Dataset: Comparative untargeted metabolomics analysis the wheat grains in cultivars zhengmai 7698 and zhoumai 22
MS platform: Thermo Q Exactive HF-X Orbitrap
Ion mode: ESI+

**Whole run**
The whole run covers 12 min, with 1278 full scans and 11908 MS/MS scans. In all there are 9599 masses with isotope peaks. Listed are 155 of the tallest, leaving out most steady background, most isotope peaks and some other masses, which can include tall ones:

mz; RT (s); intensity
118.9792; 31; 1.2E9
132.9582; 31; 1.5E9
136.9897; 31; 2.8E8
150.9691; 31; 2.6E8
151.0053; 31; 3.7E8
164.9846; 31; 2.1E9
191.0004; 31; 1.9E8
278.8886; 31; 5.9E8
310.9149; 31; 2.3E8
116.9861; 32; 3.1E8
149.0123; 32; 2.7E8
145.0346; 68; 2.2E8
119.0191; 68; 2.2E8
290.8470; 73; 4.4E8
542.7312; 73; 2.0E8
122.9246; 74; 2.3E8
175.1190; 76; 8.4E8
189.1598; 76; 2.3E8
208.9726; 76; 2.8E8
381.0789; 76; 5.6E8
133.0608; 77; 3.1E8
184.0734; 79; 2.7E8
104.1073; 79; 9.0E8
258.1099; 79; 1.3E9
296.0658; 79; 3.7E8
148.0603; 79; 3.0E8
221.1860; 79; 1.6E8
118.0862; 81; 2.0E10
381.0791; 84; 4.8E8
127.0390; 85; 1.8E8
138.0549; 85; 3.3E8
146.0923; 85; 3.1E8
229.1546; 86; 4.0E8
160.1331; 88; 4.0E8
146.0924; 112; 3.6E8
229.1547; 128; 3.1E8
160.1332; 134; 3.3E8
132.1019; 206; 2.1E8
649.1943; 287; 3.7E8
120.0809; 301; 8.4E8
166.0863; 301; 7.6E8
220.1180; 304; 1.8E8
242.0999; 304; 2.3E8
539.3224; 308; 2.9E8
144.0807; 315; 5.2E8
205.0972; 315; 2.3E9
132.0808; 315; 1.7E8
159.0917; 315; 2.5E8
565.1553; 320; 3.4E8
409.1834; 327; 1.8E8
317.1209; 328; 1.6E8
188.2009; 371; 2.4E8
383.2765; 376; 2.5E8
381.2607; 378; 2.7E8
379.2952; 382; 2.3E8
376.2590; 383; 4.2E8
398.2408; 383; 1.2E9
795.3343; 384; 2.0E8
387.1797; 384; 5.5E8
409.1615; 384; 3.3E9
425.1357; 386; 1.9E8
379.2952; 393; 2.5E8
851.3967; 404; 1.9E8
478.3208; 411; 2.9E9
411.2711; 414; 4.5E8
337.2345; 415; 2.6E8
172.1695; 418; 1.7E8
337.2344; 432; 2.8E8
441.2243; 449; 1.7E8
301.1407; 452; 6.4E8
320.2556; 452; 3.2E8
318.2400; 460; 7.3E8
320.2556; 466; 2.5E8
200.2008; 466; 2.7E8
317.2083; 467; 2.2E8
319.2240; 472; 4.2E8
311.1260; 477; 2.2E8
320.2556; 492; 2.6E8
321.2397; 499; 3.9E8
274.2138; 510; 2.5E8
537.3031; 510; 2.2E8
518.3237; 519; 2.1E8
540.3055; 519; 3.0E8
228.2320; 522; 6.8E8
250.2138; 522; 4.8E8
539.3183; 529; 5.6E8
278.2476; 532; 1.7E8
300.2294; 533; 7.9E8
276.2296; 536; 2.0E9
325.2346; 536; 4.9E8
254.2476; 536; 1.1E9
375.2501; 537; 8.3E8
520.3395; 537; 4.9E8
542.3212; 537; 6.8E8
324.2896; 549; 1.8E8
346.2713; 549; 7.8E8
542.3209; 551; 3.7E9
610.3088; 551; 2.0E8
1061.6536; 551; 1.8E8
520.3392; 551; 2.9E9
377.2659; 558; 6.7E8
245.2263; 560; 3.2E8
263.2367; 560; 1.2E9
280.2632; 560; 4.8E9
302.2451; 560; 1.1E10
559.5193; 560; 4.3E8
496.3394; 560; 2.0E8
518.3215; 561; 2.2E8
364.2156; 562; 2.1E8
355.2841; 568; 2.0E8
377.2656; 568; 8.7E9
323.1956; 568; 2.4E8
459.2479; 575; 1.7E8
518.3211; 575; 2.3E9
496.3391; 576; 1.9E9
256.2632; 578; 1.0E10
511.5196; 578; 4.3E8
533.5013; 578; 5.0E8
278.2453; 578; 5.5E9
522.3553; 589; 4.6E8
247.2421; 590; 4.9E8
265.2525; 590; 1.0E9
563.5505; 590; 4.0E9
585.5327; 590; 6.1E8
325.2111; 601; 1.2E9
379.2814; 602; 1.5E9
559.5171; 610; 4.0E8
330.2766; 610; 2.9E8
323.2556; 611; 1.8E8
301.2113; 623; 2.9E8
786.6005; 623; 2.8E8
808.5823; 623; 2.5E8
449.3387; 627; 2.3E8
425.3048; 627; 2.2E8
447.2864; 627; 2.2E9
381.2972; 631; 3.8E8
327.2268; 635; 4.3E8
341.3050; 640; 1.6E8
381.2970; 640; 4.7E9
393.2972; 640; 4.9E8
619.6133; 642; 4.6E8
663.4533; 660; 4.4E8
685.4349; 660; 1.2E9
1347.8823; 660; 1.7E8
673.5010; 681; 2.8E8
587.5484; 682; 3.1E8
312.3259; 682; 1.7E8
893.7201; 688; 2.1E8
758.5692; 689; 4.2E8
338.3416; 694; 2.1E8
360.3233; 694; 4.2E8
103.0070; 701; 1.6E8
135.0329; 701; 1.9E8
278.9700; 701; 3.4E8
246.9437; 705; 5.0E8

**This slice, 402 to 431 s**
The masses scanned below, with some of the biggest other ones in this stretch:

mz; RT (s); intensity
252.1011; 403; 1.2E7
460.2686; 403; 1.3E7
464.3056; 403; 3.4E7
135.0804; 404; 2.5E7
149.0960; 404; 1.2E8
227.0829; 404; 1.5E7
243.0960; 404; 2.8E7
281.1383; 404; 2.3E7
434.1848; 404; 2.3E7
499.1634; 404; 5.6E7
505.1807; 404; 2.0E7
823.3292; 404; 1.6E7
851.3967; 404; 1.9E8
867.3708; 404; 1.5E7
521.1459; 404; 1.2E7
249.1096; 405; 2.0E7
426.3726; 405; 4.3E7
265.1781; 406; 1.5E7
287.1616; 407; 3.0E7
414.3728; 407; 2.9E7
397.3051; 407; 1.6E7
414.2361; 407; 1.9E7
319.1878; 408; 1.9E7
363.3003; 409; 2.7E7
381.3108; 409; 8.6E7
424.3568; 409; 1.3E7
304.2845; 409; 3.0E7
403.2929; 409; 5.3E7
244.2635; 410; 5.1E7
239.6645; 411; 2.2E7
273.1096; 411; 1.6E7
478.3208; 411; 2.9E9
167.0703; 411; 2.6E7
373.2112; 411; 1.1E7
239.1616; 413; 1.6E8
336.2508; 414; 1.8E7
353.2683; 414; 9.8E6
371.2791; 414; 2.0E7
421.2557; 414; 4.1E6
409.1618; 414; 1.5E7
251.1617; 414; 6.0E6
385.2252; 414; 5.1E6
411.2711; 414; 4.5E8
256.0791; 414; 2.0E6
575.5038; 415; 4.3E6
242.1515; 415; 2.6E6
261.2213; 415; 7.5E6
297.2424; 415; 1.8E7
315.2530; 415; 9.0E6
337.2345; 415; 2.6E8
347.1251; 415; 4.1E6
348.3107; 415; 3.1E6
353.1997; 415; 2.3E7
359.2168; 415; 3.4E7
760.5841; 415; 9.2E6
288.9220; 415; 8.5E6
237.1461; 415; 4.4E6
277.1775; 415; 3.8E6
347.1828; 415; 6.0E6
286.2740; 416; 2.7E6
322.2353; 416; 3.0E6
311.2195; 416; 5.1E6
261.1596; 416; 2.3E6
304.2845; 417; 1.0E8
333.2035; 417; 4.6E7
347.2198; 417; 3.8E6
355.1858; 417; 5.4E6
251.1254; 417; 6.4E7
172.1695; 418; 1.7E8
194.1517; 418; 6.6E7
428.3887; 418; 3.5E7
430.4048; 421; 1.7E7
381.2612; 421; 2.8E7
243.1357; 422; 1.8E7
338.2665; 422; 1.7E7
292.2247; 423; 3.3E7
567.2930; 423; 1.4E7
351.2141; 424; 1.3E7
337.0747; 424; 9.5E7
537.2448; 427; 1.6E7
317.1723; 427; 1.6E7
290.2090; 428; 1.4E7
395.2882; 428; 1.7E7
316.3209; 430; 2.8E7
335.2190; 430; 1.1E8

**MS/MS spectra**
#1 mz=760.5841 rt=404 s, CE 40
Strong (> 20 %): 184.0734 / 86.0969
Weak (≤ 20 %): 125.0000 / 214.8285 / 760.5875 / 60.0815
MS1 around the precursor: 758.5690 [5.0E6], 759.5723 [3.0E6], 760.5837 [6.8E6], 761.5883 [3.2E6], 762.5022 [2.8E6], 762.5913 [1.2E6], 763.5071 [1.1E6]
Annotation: PC 34:1, C42H82NO8P, [M+H]+; phosphatidylcholine by its class-specific fragments. Sum composition; the individual chains are not resolved.
Assigned peaks:
- 760.5875 C42H83NO8P+ precursor
- 184.0734 C5H15NO4P+
- 125.0000 C2H6O4P+
- 86.0969 C5H12N+

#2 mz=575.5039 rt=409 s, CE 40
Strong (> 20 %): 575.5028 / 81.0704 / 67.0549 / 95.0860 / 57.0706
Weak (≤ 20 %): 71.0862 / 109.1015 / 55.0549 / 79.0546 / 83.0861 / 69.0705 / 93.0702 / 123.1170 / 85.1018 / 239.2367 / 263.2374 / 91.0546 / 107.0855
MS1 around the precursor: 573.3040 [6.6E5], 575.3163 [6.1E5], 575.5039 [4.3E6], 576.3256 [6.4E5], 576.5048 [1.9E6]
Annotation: Likely formula C37H68O5 ([M+H-H2O]+, ion C37H67O4+). Estimated probability 0.93. Likely class: Glycerolipids.
Assigned peaks:
- 575.5028 C37H67O4+ precursor
- 263.2374 C18H31O+
- 239.2367 C16H31O+
- 123.1170 C9H15+
- 109.1015 C8H13+
- 107.0855 C8H11+
- 95.0860 C7H11+
- 93.0702 C7H9+
- 91.0546 C7H7+
- 85.1018 C6H13+
- 83.0861 C6H11+
- 81.0704 C6H9+
- 79.0546 C6H7+
- 71.0862 C5H11+
- 69.0705 C5H9+
- 67.0549 C5H7+
- 57.0706 C4H9+
- 55.0549 C4H7+

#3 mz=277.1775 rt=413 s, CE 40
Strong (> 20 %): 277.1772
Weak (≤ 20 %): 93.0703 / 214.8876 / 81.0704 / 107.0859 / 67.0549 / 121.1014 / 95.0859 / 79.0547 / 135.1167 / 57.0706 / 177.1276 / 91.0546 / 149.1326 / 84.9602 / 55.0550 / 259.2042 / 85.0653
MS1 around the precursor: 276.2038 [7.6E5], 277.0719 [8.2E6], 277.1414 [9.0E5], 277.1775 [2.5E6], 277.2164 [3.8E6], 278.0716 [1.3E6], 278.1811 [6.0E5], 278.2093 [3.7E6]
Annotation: Best ion formula, uncertain: C15H26NaO3+. A better scan would help confirm this. Estimated probability 0.71. The spectrum may be mixed.
Assigned peaks:
- 277.1772 C15H26NaO3+ precursor
- 177.1276 C12H17O+
- 149.1326 C11H17+
- 135.1167 C10H15+
- 121.1014 C9H13+
- 107.0859 C8H11+
- 95.0859 C7H11+
- 93.0703 C7H9+
- 91.0546 C7H7+
- 85.0653 C5H9O+
- 81.0704 C6H9+
- 79.0547 C6H7+
- 67.0549 C5H7+
- 57.0706 C4H9+
- 55.0550 C4H7+

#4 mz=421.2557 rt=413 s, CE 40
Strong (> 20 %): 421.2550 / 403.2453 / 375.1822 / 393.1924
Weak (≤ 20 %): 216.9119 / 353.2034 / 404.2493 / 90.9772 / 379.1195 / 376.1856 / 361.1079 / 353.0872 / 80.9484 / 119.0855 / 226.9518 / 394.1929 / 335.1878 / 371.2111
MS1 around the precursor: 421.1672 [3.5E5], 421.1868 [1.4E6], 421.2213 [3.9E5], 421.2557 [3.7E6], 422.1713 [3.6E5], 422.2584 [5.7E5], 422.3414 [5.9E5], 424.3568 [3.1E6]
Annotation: Best ion formula, uncertain: C20H33N6O4+. This spectrum alone may not be enough to confirm it.

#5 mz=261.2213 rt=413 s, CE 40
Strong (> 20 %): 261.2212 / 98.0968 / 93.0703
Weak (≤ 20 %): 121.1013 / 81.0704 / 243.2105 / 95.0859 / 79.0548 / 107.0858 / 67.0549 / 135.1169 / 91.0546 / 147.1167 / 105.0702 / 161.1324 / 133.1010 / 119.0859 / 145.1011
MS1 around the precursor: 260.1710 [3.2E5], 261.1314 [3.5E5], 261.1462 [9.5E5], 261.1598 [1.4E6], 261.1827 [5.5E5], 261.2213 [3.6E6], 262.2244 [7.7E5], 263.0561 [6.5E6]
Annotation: Ion formula C18H29O+; adduct and structure open. Estimated probability 1.00.
Assigned peaks:
- 261.2212 C18H29O+ precursor
- 243.2105 C18H27+ (loss of H2O)
- 161.1324 C12H17+
- 147.1167 C11H15+
- 145.1011 C11H13+
- 135.1169 C10H15+
- 133.1010 C10H13+
- 121.1013 C9H13+
- 119.0859 C9H11+
- 107.0858 C8H11+
- 105.0702 C8H9+
- 95.0859 C7H11+
- 93.0703 C7H9+
- 91.0546 C7H7+
- 81.0704 C6H9+
- 79.0548 C6H7+
- 67.0549 C5H7+

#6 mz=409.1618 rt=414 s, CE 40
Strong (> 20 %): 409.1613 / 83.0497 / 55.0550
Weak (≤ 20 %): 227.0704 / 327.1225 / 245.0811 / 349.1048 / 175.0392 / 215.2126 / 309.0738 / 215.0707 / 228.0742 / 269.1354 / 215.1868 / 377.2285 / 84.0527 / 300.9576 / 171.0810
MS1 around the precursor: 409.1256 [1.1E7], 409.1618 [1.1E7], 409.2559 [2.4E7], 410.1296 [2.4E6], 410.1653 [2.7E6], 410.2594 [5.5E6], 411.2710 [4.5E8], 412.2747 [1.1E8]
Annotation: Likely formula C22H26O6 ([M+Na]+, ion C22H26NaO6+). Estimated probability 0.87. The spectrum may be mixed.
Candidates for C22H26O6 [M+Na]+, with the chance of each:
- CC=C(C)C(=O)OC1C(OC(C)C)c2c(ccc3ccc(=O)oc23)OC1(C)C (in silico), p=11%
- something else, p=89%
Assigned peaks:
- 409.1613 C22H26NaO6+ precursor
- 349.1048 C19H18NaO5+ (loss of C3H8O)
- 327.1225 C19H19O5+ (loss of C3H7NaO)
- 309.0738 C16H14NaO5+
- 245.0811 C14H13O4+
- 227.0704 C14H11O3+
- 215.0707 C13H11O3+
- 175.0392 C10H7O3+
- 83.0497 C5H7O+
- 55.0550 C4H7+

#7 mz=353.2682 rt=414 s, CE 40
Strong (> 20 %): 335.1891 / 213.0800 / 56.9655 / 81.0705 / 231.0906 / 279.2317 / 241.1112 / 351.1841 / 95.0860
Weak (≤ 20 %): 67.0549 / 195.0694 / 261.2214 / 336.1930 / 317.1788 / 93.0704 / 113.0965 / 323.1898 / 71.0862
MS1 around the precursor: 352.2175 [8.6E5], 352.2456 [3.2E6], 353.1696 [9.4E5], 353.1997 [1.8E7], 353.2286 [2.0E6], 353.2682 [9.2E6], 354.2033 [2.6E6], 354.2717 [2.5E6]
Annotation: Best ion formula, uncertain: C21H37O4+. This ion alone may not settle the call. The spectrum may be mixed.

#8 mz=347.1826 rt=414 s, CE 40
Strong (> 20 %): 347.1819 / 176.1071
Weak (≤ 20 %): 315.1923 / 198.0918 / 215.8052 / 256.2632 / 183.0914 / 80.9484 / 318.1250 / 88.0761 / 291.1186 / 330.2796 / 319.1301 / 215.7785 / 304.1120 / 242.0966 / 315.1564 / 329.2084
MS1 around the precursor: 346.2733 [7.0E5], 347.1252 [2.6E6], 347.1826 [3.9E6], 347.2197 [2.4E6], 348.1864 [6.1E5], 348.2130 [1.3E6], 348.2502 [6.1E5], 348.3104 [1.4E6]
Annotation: By mass alone: 88.0761 C4H10NO+. The spectrum may be mixed.

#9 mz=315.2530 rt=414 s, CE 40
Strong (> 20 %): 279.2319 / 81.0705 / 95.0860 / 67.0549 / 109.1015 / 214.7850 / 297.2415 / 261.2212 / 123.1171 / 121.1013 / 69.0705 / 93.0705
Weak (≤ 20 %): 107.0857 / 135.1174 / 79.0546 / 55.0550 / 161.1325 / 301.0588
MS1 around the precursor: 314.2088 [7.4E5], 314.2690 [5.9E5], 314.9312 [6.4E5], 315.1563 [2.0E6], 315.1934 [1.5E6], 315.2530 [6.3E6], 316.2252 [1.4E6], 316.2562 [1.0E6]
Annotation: Tentatively the lipid FA 18:1;O2 (C18H34O4, [M+H]+). Estimated probability 0.53.
Assigned peaks:
- 279.2319 C18H31O2+ (loss of 2 H2O)
- 261.2212 C18H29O+ (loss of 3 H2O)
- 161.1325 C12H17+
- 135.1174 C10H15+
- 123.1171 C9H15+
- 121.1013 C9H13+
- 109.1015 C8H13+
- 107.0857 C8H11+
- 95.0860 C7H11+
- 93.0705 C7H9+
- 81.0705 C6H9+
- 79.0546 C6H7+
- 69.0705 C5H9+
- 67.0549 C5H7+
- 55.0550 C4H7+

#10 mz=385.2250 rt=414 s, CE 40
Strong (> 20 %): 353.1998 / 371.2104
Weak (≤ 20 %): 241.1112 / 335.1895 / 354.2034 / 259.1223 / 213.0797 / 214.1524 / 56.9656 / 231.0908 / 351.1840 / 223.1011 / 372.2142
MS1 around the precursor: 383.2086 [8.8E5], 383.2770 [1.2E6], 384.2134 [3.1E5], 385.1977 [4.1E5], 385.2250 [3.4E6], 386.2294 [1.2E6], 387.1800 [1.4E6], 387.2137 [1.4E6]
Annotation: Ranked ion formulas (unconfirmed): C20H34ClN2O3+, score 0.44. Losses from the precursor: CH4O to 353.1998.

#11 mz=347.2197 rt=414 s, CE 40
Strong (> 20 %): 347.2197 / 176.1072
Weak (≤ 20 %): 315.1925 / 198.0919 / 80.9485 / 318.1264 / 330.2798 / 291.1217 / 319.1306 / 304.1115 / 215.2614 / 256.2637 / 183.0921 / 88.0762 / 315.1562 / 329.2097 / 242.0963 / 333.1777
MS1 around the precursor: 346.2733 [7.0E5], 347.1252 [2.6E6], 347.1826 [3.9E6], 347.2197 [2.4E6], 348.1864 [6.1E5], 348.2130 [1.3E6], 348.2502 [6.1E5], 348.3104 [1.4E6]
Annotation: By mass alone: 88.0762 C4H10NO+. The spectrum may be mixed.

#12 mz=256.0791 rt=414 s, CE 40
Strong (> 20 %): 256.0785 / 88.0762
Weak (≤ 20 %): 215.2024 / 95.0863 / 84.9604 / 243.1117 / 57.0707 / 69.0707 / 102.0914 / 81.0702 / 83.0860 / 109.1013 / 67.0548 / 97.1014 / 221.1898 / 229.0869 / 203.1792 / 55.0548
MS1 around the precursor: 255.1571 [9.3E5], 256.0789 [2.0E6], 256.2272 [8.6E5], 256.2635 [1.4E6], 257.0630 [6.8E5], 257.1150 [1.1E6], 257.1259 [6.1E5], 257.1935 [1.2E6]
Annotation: By mass alone: 102.0914 C5H12NO+, 88.0762 C4H10NO+, 67.0548 C5H7+, 55.0548 C4H7+. The spectrum may be mixed.

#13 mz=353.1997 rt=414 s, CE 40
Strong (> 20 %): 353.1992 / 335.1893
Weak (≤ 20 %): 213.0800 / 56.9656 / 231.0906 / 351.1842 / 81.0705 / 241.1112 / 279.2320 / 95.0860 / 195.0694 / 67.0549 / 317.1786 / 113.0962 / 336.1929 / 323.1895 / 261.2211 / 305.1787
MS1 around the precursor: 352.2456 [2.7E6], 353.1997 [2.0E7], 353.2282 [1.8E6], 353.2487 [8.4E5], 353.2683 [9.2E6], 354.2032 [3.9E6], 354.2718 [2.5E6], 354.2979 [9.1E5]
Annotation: Reads as calcium adduct ion (CaC18H33O4+). Estimated probability 0.55.

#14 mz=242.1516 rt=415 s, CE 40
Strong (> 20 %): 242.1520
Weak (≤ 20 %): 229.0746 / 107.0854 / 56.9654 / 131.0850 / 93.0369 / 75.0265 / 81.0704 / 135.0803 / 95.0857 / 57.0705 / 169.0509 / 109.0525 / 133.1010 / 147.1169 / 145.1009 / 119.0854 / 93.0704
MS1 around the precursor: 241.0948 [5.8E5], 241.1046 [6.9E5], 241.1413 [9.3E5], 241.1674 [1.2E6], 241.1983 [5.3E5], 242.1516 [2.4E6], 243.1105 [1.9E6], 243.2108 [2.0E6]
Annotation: By mass alone: 147.1169 C11H15+, 119.0854 C9H11+, 107.0854 C8H11+, 95.0857 C7H11+, 93.0704 C7H9+, 81.0704 C6H9+, 57.0705 C4H9+.

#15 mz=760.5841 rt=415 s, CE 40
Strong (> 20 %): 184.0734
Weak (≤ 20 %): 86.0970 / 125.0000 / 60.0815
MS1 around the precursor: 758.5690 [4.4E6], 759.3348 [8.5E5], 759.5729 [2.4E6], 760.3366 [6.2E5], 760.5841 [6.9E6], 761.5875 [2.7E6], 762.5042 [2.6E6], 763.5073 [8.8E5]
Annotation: Lipid: PC 34:1 (C42H82NO8P, [M+H]+). Sum composition; the individual chains are not resolved.
Assigned peaks:
- 184.0734 C5H15NO4P+
- 125.0000 C2H6O4P+
- 86.0970 C5H12N+

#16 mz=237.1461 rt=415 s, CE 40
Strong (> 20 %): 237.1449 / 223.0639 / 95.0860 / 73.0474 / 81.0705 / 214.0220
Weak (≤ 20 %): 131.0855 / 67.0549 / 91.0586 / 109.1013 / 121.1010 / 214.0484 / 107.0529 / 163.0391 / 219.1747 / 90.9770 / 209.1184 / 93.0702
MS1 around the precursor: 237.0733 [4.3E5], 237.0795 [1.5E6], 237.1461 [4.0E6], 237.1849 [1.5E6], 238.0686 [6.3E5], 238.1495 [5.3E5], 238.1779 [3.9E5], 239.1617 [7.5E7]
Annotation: By mass alone: 109.1013 C8H13+, 95.0860 C7H11+, 81.0705 C6H9+, 67.0549 C5H7+.

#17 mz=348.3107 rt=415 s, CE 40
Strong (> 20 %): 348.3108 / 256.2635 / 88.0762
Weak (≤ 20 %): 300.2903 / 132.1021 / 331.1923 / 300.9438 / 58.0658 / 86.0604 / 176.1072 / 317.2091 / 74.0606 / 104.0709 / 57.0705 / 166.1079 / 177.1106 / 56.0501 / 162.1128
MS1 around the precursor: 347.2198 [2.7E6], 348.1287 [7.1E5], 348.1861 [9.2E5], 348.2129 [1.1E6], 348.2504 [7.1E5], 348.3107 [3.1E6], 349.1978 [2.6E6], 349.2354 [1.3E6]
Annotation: Ion formula C19H42NO4+; adduct and structure open. Estimated probability 0.97.
Assigned peaks:
- 348.3108 C19H42NO4+ precursor
- 300.2903 C18H38NO2+ (loss of CH4O2)
- 256.2635 C16H34NO+ (loss of C3H8O3)
- 166.1079 C6H16NO4+
- 162.1128 C7H16NO3+
- 132.1021 C6H14NO2+
- 104.0709 C4H10NO2+
- 88.0762 C4H10NO+
- 86.0604 C4H8NO+
- 74.0606 C3H8NO+
- 58.0658 C3H8N+
- 57.0705 C4H9+
- 56.0501 C3H6N+

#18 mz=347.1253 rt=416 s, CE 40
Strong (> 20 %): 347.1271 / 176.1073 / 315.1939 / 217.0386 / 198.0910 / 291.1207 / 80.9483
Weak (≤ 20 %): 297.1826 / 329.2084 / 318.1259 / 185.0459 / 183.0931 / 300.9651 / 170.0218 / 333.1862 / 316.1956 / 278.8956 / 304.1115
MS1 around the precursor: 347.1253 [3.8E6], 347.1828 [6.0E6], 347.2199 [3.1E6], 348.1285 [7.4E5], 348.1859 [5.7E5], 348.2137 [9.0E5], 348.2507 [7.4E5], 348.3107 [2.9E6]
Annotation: Not annotated. The spectrum may be mixed.

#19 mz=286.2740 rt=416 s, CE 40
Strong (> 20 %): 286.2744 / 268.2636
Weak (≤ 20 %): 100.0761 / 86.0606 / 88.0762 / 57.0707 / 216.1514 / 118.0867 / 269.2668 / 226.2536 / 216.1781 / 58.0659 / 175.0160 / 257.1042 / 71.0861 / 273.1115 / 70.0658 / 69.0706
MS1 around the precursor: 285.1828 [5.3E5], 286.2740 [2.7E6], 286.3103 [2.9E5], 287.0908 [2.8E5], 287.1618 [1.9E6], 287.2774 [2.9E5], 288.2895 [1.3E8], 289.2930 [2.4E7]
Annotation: Likely formula C17H35NO2 ([M+H]+, ion C17H36NO2+). Estimated probability 0.84.
Assigned peaks:
- 286.2744 C17H36NO2+ precursor
- 268.2636 C17H34NO+ (loss of H2O)
- 226.2536 C15H32N+ (loss of C2H4O2)
- 118.0867 C5H12NO2+
- 100.0761 C5H10NO+
- 88.0762 C4H10NO+
- 86.0606 C4H8NO+
- 71.0861 C5H11+
- 70.0658 C4H8N+
- 69.0706 C5H9+
- 58.0659 C3H8N+
- 57.0707 C4H9+

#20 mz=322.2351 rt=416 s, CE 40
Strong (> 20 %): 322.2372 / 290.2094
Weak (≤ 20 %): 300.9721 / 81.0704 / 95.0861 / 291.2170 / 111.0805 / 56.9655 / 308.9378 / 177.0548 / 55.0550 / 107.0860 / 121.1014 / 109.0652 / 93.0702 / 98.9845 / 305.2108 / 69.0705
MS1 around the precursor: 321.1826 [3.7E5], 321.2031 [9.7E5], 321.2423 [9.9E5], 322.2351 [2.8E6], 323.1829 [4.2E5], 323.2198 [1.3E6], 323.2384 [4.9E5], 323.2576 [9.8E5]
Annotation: Losses from the precursor: CH4O to 290.2094. By mass alone: 111.0805 C7H11O+, 95.0861 C7H11+, 81.0704 C6H9+.

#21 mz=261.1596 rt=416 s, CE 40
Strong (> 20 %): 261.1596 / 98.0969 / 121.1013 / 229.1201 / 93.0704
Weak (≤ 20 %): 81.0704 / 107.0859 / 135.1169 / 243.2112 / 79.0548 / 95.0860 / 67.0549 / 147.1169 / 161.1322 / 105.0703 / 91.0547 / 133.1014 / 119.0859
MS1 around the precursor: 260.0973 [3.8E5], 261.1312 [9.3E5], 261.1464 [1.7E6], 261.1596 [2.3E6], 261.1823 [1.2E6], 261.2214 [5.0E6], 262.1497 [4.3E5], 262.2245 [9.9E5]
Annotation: Likely formula C15H20N2O2 ([M+H]+, ion C15H21N2O2+). Estimated probability 0.76. The spectrum may be mixed.
Assigned peaks:
- 261.1596 C15H21N2O2+ precursor
- 161.1322 C12H17+
- 147.1169 C11H15+
- 135.1169 C10H15+
- 133.1014 C10H13+
- 121.1013 C9H13+
- 119.0859 C9H11+
- 107.0859 C8H11+
- 105.0703 C8H9+
- 98.0969 C6H12N+
- 95.0860 C7H11+
- 93.0704 C7H9+
- 91.0547 C7H7+
- 81.0704 C6H9+
- 79.0548 C6H7+
- 67.0549 C5H7+

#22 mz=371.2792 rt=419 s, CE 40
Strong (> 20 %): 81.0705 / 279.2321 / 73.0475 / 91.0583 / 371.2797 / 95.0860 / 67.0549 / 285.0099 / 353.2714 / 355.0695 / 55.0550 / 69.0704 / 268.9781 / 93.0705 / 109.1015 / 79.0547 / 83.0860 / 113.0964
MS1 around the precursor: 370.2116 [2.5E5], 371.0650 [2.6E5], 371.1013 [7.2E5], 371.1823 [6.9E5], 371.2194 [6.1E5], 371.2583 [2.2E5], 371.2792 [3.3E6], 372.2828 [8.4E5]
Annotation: By mass alone: 113.0964 C7H13O+, 109.1015 C8H13+, 95.0860 C7H11+, 93.0705 C7H9+, 83.0860 C6H11+, 81.0705 C6H9+, 79.0547 C6H7+, 69.0704 C5H9+, 67.0549 C5H7+.

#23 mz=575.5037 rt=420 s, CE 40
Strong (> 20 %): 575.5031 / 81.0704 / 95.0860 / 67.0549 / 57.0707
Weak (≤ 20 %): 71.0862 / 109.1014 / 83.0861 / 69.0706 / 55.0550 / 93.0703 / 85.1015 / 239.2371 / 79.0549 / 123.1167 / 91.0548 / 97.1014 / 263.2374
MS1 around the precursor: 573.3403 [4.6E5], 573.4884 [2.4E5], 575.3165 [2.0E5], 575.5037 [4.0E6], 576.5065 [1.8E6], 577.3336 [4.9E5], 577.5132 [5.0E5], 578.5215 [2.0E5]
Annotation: Likely formula C37H68O5 ([M+H-H2O]+, ion C37H67O4+). Estimated probability 0.94. Likely class: Glycerolipids.
Assigned peaks:
- 575.5031 C37H67O4+ precursor
- 263.2374 C18H31O+
- 239.2371 C16H31O+
- 123.1167 C9H15+
- 109.1014 C8H13+
- 97.1014 C7H13+
- 95.0860 C7H11+
- 93.0703 C7H9+
- 91.0548 C7H7+
- 85.1015 C6H13+
- 83.0861 C6H11+
- 81.0704 C6H9+
- 79.0549 C6H7+
- 71.0862 C5H11+
- 69.0706 C5H9+
- 67.0549 C5H7+
- 57.0707 C4H9+
- 55.0550 C4H7+

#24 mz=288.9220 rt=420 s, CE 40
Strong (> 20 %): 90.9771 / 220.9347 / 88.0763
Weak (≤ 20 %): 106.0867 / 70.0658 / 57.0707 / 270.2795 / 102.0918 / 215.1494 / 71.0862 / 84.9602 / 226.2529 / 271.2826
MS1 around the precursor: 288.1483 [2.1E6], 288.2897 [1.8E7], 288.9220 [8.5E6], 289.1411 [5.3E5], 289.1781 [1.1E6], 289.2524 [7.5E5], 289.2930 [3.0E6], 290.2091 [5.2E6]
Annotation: Likely inorganic or metal-containing ion. Estimated probability 0.80. The spectrum may be mixed.

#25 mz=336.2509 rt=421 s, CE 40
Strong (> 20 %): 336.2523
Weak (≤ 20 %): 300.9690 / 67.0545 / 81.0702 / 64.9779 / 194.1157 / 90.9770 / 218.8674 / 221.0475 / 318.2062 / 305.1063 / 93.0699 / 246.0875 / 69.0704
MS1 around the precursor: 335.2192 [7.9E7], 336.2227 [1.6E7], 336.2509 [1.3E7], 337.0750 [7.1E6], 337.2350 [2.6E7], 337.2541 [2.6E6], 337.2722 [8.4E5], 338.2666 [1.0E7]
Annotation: Best ion formula, uncertain: C18H35NNaO3+. A better scan would help confirm this. The spectrum may be mixed.

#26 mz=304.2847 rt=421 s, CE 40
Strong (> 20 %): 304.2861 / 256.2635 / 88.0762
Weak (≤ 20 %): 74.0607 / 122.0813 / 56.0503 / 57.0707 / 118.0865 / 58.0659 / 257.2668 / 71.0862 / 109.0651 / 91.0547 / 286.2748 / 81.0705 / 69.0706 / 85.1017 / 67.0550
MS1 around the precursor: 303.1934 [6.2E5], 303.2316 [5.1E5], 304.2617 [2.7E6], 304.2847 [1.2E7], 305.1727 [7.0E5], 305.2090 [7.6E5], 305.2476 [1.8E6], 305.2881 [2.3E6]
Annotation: Ion formula C17H38NO3+; adduct and structure open. Estimated probability 0.98. Likely class: Organonitrogen compounds.
Assigned peaks:
- 304.2861 C17H38NO3+ precursor
- 286.2748 C17H36NO2+ (loss of H2O)
- 256.2635 C16H34NO+ (loss of CH4O2)
- 122.0813 C4H12NO3+
- 118.0865 C5H12NO2+
- 109.0651 C7H9O+
- 91.0547 C7H7+
- 88.0762 C4H10NO+
- 81.0705 C6H9+
- 74.0607 C3H8NO+
- 71.0862 C5H11+
- 69.0706 C5H9+
- 58.0659 C3H8N+
- 57.0707 C4H9+
- 56.0503 C3H6N+

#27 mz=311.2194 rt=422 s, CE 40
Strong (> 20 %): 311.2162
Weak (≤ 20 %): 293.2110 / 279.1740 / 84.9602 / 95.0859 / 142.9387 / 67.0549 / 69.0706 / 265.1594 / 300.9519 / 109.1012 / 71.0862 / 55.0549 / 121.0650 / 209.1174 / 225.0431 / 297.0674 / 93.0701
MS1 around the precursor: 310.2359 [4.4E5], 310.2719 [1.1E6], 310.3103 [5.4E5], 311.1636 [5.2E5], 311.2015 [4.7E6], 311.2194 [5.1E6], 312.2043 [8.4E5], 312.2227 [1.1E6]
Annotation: By mass alone: 109.1012 C8H13+, 95.0859 C7H11+, 93.0701 C7H9+, 71.0862 C5H11+, 69.0706 C5H9+, 67.0549 C5H7+, 55.0549 C4H7+. The spectrum may be mixed.

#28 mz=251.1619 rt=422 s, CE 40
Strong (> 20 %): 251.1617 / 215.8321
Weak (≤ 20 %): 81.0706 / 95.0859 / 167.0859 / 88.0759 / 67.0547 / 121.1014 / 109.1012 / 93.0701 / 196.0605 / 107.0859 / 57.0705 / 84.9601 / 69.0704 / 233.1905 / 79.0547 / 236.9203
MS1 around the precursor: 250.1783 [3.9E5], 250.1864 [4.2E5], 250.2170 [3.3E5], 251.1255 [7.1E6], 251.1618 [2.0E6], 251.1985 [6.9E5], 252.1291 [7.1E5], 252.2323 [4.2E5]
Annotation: Best ion formula, uncertain: C13H24NaO3+. This spectrum alone may not be enough to confirm it. Estimated probability 0.57. The spectrum may be mixed.
Assigned peaks:
- 251.1617 C13H24NaO3+ precursor
- 121.1014 C9H13+
- 109.1012 C8H13+
- 107.0859 C8H11+
- 95.0859 C7H11+
- 93.0701 C7H9+
- 81.0706 C6H9+
- 79.0547 C6H7+
- 69.0704 C5H9+
- 67.0547 C5H7+
- 57.0705 C4H9+

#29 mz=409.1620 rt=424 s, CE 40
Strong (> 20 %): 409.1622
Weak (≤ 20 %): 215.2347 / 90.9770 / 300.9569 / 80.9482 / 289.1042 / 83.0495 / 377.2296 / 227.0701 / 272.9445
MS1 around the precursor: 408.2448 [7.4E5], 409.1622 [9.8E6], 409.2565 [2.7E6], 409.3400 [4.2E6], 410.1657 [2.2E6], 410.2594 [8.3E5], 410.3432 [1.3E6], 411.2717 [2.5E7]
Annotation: Best ion formula, uncertain: C22H26NaO6+. A better scan would help confirm this.

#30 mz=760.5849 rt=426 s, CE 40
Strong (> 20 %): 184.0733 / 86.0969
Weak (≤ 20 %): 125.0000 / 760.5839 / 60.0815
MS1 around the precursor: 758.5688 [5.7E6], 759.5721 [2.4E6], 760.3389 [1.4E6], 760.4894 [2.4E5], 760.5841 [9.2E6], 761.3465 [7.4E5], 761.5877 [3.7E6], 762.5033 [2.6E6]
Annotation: Level 3: PC 34:1 | C42H82NO8P | [M+H]+.
Assigned peaks:
- 760.5839 C42H83NO8P+ precursor
- 184.0733 C5H15NO4P+
- 125.0000 C2H6O4P+
- 86.0969 C5H12N+

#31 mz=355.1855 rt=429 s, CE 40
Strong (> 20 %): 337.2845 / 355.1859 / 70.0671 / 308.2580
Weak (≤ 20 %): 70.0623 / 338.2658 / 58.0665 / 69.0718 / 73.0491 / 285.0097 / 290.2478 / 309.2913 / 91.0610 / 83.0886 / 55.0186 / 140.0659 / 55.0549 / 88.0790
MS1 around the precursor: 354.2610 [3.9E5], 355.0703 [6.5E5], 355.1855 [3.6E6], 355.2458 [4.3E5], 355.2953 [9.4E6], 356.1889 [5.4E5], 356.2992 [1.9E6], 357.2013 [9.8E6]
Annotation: Likely metal adduct ion. A better scan would help confirm this. Estimated probability 0.83. The spectrum may be mixed.

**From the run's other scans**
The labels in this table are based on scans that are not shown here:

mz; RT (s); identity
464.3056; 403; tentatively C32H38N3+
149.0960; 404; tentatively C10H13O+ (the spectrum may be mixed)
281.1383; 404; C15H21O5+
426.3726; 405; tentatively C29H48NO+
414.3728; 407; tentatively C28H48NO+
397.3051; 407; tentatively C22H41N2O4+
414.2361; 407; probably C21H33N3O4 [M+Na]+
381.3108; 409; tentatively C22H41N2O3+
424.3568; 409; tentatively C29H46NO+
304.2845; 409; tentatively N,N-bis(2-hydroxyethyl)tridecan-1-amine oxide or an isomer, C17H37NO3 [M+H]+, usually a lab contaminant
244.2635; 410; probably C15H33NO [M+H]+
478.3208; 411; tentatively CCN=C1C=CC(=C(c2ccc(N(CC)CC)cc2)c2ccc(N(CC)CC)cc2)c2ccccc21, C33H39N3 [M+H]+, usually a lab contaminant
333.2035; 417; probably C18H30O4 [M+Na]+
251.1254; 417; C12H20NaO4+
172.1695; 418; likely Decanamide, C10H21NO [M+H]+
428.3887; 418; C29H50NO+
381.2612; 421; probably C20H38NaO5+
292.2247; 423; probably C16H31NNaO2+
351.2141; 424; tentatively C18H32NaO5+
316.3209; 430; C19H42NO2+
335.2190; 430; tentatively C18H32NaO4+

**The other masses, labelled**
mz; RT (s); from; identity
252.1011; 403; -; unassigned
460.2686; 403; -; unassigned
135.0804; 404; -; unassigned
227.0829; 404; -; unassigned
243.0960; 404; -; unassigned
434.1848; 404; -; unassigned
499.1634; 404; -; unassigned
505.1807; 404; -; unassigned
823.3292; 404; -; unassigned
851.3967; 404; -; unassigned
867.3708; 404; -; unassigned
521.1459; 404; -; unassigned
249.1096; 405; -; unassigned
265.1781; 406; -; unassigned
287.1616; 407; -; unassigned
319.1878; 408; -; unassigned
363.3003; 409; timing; probably [M+H-H2O]+ of the molecule that gives 381.3108 (tentatively C22H40N2O3)
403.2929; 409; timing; probably [M+Na]+ of the molecule that gives 381.3108 (tentatively C22H40N2O3)
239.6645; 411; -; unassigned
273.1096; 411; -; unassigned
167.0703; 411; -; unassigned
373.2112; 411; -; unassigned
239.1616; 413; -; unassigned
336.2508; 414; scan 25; tentatively C18H35NNaO3+ (the spectrum may be mixed)
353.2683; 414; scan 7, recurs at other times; tentatively C21H37O4+ (the spectrum may be mixed) (perhaps background, or a peak's tail)
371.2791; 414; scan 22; unassigned
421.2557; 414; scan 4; tentatively C20H33N6O4+
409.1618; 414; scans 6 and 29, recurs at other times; probably C22H26O6 [M+Na]+ (the spectrum may be mixed) (perhaps background, or a peak's tail)
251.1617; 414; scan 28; tentatively C13H24NaO3+ (the spectrum may be mixed)
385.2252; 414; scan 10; unassigned
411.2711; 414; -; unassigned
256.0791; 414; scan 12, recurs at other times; unassigned (perhaps background, or a peak's tail)
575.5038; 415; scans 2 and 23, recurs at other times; probably C37H68O5 [M+H-H2O]+ (perhaps background, or a peak's tail)
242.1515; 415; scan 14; unassigned
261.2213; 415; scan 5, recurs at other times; C18H29O+ (perhaps background, or a peak's tail)
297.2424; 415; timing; probably [M+H-H2O]+ of the molecule that gives 315.2530 (tentatively FA 18:1;O2)
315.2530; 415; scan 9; tentatively FA 18:1;O2, C18H34O4 [M+H]+
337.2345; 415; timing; probably [M+Na]+ of the molecule that gives 315.2530 (tentatively FA 18:1;O2)
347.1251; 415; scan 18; unassigned
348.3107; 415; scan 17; C19H42NO4+
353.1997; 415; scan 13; probably a calcium adduct ion
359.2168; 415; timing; probably [M+2Na-H]+ of the molecule that gives 315.2530 (tentatively FA 18:1;O2)
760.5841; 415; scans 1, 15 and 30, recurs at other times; PC 34:1, C42H82NO8P [M+H]+ (perhaps background, or a peak's tail)
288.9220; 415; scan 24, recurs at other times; probably an inorganic or metal-containing ion (perhaps background, or a peak's tail)
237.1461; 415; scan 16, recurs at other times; unassigned (perhaps background, or a peak's tail)
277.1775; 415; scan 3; tentatively C15H26NaO3+ (the spectrum may be mixed)
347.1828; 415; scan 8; unassigned
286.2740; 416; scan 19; probably C17H35NO2 [M+H]+
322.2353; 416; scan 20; unassigned
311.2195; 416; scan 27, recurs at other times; unassigned (perhaps background, or a peak's tail)
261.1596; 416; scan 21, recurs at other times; probably C15H20N2O2 [M+H]+ (the spectrum may be mixed) (perhaps background, or a peak's tail)
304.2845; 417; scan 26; C17H38NO3+
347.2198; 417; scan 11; unassigned
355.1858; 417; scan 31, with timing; probably [M+2Na-H]+ of the molecule that gives 333.2035 (C18H30O4)
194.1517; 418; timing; probably [M+Na]+ of the molecule that gives 172.1695 (likely Decanamide)
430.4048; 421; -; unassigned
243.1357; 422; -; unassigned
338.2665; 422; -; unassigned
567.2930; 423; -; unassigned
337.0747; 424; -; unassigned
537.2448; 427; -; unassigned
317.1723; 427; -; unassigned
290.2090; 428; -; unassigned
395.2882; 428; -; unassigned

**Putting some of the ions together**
- At 409 s, 3 masses probably come from one molecule, C22H40N2O3: 381.3108 [M+H]+, 403.2929 [M+Na]+ and 363.3003 [M+H-H2O]+.
- At 415 s, 4 masses probably come from one molecule, tentatively FA 18:1;O2 (C18H34O4): 315.2530 [M+H]+, 337.2345 [M+Na]+, 297.2424 [M+H-H2O]+ and 359.2168 [M+2Na-H]+.
- At 417 s, 2 masses probably come from one molecule, C18H30O4: 333.2035 [M+Na]+ and 355.1858 [M+2Na-H]+.
- At 418 s, 2 masses probably come from one molecule, likely Decanamide (C10H21NO): 172.1695 [M+H]+ and 194.1517 [M+Na]+.